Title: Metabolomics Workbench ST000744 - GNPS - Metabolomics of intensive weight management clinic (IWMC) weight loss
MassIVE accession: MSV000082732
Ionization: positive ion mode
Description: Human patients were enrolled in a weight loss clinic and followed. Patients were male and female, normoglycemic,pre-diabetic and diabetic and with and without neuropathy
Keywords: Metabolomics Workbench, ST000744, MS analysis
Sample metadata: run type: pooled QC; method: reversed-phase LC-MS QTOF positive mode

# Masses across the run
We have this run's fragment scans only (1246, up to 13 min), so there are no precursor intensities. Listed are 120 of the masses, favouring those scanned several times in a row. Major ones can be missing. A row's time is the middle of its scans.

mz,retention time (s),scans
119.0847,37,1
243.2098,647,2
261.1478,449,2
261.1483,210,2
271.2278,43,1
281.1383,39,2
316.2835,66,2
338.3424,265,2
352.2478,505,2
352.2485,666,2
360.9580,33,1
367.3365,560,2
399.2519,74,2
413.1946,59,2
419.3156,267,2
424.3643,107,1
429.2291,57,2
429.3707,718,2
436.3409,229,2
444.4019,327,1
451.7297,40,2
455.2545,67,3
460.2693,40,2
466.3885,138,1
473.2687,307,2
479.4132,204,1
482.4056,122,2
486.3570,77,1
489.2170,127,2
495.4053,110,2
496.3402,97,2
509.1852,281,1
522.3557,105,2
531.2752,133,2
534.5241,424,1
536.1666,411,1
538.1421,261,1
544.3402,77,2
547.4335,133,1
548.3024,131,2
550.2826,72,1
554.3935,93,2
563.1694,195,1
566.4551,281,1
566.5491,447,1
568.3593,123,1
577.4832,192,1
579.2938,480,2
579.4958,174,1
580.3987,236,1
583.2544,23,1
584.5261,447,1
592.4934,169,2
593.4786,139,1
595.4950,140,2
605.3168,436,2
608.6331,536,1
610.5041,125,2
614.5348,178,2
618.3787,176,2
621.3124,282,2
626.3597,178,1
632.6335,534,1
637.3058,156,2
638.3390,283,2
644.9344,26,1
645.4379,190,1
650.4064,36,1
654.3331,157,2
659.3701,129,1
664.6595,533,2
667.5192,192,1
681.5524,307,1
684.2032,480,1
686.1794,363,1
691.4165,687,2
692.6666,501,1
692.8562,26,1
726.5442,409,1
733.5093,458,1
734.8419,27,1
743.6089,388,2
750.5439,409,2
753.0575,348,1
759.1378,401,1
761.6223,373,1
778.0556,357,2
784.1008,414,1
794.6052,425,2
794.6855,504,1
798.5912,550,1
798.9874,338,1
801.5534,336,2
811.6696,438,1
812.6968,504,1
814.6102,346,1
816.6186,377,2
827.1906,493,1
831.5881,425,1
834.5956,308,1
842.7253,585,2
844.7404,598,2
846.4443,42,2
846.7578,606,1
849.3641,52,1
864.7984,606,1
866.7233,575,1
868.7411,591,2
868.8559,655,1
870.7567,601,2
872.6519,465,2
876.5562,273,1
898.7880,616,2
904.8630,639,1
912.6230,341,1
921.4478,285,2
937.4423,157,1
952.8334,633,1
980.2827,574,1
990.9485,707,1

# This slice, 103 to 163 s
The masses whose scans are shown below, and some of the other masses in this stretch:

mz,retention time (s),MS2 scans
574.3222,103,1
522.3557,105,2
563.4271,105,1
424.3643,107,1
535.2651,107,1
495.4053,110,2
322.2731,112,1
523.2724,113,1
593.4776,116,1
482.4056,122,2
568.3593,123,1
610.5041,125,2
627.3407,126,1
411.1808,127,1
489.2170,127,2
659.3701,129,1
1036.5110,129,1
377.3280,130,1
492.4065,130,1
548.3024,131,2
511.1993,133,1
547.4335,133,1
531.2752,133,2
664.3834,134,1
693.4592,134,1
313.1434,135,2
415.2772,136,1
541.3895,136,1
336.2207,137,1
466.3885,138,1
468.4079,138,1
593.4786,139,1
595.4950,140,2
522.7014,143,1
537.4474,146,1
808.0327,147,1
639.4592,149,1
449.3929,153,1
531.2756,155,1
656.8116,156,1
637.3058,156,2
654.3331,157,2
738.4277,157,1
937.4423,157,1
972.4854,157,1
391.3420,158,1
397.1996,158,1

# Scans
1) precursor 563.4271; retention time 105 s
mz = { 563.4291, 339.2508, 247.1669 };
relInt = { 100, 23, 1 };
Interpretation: Tentative composition C32H60NaO6+. Estimated probability 0.69.

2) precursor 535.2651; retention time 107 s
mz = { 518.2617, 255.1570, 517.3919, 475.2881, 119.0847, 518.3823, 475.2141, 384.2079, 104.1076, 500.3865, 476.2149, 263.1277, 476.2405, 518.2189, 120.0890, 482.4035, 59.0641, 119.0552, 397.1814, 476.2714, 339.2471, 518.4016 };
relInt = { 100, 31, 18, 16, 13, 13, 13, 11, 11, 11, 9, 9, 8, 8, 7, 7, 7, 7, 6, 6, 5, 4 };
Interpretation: By mass alone: 119.0847 C9H11+, 104.1076 C5H14NO+. Formula: undetermined. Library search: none.

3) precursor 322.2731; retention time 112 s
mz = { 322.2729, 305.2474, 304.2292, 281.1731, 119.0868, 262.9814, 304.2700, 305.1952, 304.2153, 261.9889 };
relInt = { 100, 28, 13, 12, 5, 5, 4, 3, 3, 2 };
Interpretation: Tentative composition C20H36NO2+.

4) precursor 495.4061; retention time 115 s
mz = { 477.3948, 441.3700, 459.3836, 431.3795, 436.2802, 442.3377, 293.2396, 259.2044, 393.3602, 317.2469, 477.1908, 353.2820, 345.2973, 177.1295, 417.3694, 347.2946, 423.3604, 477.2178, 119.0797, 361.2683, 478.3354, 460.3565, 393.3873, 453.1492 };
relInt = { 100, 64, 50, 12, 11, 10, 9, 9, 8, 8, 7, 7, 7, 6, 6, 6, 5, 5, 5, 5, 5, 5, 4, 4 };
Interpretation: Neutral losses: H2O to 477.3948, 2 H2O to 459.3836. Formula candidates: C30H55O5+ 0.95. If right, neutral C30H54O5, [M+H]+. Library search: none.

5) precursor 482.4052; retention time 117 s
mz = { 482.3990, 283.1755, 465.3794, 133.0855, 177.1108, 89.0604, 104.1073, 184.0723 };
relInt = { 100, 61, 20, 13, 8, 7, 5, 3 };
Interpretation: By mass alone: 104.1073 C5H14NO+, 89.0604 C4H9O2+. Formula: undetermined. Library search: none.

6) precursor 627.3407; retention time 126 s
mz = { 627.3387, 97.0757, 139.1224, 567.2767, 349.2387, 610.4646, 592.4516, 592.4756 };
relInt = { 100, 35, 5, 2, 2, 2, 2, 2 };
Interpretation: By mass alone: 139.1224 C8H15N2+, 97.0757 C5H9N2+. Formula: undetermined. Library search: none.

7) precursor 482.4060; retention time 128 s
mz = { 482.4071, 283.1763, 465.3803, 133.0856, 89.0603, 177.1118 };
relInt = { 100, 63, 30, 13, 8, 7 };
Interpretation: Tentative composition C25H56NO7+. This spectrum alone may not be enough to confirm it.

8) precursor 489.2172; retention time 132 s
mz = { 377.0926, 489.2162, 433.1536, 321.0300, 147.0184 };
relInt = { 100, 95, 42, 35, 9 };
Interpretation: Neutral losses: C4H8 to 433.1536. Tentative composition C23H39O7P2+. Another ion of the same compound would help confirm this. Estimated probability 0.72.

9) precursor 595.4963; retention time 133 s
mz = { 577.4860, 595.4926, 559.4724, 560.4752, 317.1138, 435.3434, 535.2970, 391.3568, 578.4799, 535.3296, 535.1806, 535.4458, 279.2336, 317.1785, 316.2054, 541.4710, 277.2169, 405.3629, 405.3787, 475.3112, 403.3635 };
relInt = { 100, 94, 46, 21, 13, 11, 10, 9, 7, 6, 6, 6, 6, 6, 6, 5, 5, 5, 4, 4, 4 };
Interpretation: Neutral losses: 2 H2O to 559.4724. Tentative composition C36H67O6+. A better scan would help confirm this.

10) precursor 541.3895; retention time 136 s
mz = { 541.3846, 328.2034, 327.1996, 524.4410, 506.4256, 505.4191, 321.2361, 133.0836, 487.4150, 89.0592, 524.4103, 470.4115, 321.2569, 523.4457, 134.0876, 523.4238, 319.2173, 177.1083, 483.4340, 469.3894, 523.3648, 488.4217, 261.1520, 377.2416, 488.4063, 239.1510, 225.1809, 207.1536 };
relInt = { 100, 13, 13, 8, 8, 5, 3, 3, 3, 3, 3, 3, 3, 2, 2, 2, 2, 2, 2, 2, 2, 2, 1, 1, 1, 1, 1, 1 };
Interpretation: Tentative composition C34H53O5+.

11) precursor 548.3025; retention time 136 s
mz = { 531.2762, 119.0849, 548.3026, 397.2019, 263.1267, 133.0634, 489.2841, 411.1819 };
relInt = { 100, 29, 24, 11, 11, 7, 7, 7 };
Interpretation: Ion C33H42NO6+, likely [M+NH4]+ of C33H38O6; structure open.

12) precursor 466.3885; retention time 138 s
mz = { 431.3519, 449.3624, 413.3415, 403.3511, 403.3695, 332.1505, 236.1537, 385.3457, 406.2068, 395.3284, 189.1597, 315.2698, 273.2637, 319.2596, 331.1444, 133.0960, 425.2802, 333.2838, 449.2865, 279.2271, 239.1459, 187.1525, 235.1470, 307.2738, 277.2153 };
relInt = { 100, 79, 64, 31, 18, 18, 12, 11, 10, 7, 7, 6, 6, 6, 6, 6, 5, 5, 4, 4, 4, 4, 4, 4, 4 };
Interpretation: Tentative composition C28H52NO4+. A better scan would help confirm this. Estimated probability 0.74.
Ranked candidates for C28H48O4 [M+NH4]+: CC(C)CCCC(C)C1CCC2C(CC(=O)O)C(C3(C)CCC(O)CC3=O)CCC2(C)C1 (13%); other (87%)

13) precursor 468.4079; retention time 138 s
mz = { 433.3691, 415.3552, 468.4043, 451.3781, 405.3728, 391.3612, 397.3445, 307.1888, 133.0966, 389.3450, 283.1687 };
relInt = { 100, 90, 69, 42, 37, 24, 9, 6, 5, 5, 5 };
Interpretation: Neutral losses: NH3 to 451.3781, H2O + NH3 to 433.3691. By mass alone: 133.0966 C5H13N2O2+. Formula: undetermined. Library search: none.

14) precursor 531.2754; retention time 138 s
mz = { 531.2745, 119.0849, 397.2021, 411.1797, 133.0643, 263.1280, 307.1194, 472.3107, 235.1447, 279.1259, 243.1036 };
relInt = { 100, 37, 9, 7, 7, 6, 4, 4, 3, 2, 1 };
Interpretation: Elutes with scan 11, and together they fit one molecule, C33H38O6, as [M+NH4]+ there and [M+H]+ here. So this ion is probably C33H39O6+.

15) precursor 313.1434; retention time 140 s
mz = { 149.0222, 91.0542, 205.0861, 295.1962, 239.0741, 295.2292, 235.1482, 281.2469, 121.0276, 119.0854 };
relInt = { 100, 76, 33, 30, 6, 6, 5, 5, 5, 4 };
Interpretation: Formula candidates: C19H21O4+ 0.87. If right, neutral C19H20O4, [M+H]+. Assuming C19H21O4+: assigned product ions: 235.1482 C18H19+, 205.0861 C12H13O3+, 149.0222 C8H5O3+, 91.0542 C7H7+. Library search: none.

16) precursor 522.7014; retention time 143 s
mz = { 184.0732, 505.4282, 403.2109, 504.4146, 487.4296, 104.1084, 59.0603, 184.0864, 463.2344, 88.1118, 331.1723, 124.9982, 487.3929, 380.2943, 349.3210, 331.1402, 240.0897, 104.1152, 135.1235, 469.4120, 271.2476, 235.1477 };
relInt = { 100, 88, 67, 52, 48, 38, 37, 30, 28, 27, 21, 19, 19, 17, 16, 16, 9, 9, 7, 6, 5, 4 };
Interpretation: By mass alone: 88.1118 C5H14N+, 59.0603 C2H7N2+. Formula: undetermined. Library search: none.

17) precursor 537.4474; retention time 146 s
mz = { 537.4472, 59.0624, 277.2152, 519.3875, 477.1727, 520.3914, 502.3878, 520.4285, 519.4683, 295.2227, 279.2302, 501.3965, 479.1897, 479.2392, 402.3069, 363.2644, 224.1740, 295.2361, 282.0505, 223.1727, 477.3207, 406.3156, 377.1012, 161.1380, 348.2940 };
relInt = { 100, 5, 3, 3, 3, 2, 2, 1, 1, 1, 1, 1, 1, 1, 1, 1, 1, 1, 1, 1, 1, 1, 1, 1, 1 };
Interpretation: Composition C28H61N2O7+; not identified further. Another ion of the same compound would help confirm this.

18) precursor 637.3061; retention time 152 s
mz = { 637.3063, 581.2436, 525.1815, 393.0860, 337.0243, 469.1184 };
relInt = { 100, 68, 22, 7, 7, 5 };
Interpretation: Neutral losses: C4H8 to 581.2436. Tentative composition C33H51O8P2+. Another ion of the same compound would help confirm this. Estimated probability 0.76.

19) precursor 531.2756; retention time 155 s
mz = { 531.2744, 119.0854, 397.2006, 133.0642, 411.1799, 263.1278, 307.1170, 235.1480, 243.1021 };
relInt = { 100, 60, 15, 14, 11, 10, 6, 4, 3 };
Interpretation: Tentative composition C33H39O6+. Another ion of the same compound would help confirm this. Estimated probability 0.63.

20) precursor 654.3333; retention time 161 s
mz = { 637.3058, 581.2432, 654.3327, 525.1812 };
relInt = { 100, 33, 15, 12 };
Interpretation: Neutral losses: NH3 to 637.3058. [M+NH4]+ of C33H50O8P2; best candidate, uncertain: CC(C)(C)c1ccc(OP2(=O)OCC3(CO2)COP(=O)(Oc2ccc(C(C)(C)C)cc2C(C)(C)C)OC3)c(C(C)(C)C)c1. Estimated probability 0.63.
Ranked candidates for C33H50O8P2 [M+NH4]+: CC(C)(C)c1ccc(OP2(=O)OCC3(CO2)COP(=O)(Oc2ccc(C(C)(C)C)cc2C(C)(C)C)OC3)c(C(C)(C)C)c1 (63%); other (37%)

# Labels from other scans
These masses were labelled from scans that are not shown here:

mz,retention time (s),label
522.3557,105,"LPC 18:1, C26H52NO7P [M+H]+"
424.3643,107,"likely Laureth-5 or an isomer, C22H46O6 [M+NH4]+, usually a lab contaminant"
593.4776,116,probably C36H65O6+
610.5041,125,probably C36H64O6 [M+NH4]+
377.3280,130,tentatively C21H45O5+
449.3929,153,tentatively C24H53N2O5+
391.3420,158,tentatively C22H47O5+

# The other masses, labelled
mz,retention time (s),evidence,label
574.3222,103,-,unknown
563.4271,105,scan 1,tentatively C32H60NaO6+
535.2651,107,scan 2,unknown
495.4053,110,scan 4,unknown
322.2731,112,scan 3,tentatively C20H36NO2+
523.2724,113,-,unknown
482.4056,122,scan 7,tentatively C25H56NO7+
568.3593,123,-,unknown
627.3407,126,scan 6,unknown
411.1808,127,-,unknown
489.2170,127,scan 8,tentatively C23H39O7P2+
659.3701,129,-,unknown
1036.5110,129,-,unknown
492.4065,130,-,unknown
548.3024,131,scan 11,probably C33H38O6 [M+NH4]+
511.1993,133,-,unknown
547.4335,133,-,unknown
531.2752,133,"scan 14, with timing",probably [M+H]+ of the molecule that gives 548.3024 (C33H38O6)
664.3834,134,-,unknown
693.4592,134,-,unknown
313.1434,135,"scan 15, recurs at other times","unknown (perhaps background, or a peak's tail)"
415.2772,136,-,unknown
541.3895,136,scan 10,tentatively C34H53O5+
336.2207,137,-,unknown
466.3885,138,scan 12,tentatively C28H52NO4+
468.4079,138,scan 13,unknown
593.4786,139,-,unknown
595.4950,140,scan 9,tentatively C36H67O6+
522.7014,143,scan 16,unknown
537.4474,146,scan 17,probably C28H61N2O7+
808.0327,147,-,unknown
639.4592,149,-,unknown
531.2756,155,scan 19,tentatively C33H39O6+
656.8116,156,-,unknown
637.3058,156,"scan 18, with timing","probably [M+H]+ of the molecule that gives 654.3331 (C33H50O8P2), usually a lab contaminant"
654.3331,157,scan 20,"tentatively CC(C)(C)c1ccc(OP2(=O)OCC3(CO2)COP(=O)(Oc2ccc(C(C)(C)C)cc2C(C)(C)C)OC3)c(C(C)(C)C)c1, C33H50O8P2 [M+NH4]+, usually a lab contaminant"
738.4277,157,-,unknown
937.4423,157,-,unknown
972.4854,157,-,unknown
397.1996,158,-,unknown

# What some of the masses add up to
- At 131 s, 2 masses probably come from one molecule, C33H38O6: 548.3024 [M+NH4]+ and 531.2752 [M+H]+.
- At 157 s, 2 masses probably come from one molecule, tentatively CC(C)(C)c1ccc(OP2(=O)OCC3(CO2)COP(=O)(Oc2ccc(C(C)(C)C)cc2C(C)(C)C)OC3)c(C(C)(C)C)c1 (C33H50O8P2), usually a lab contaminant: 654.3331 [M+NH4]+ and 637.3058 [M+H]+.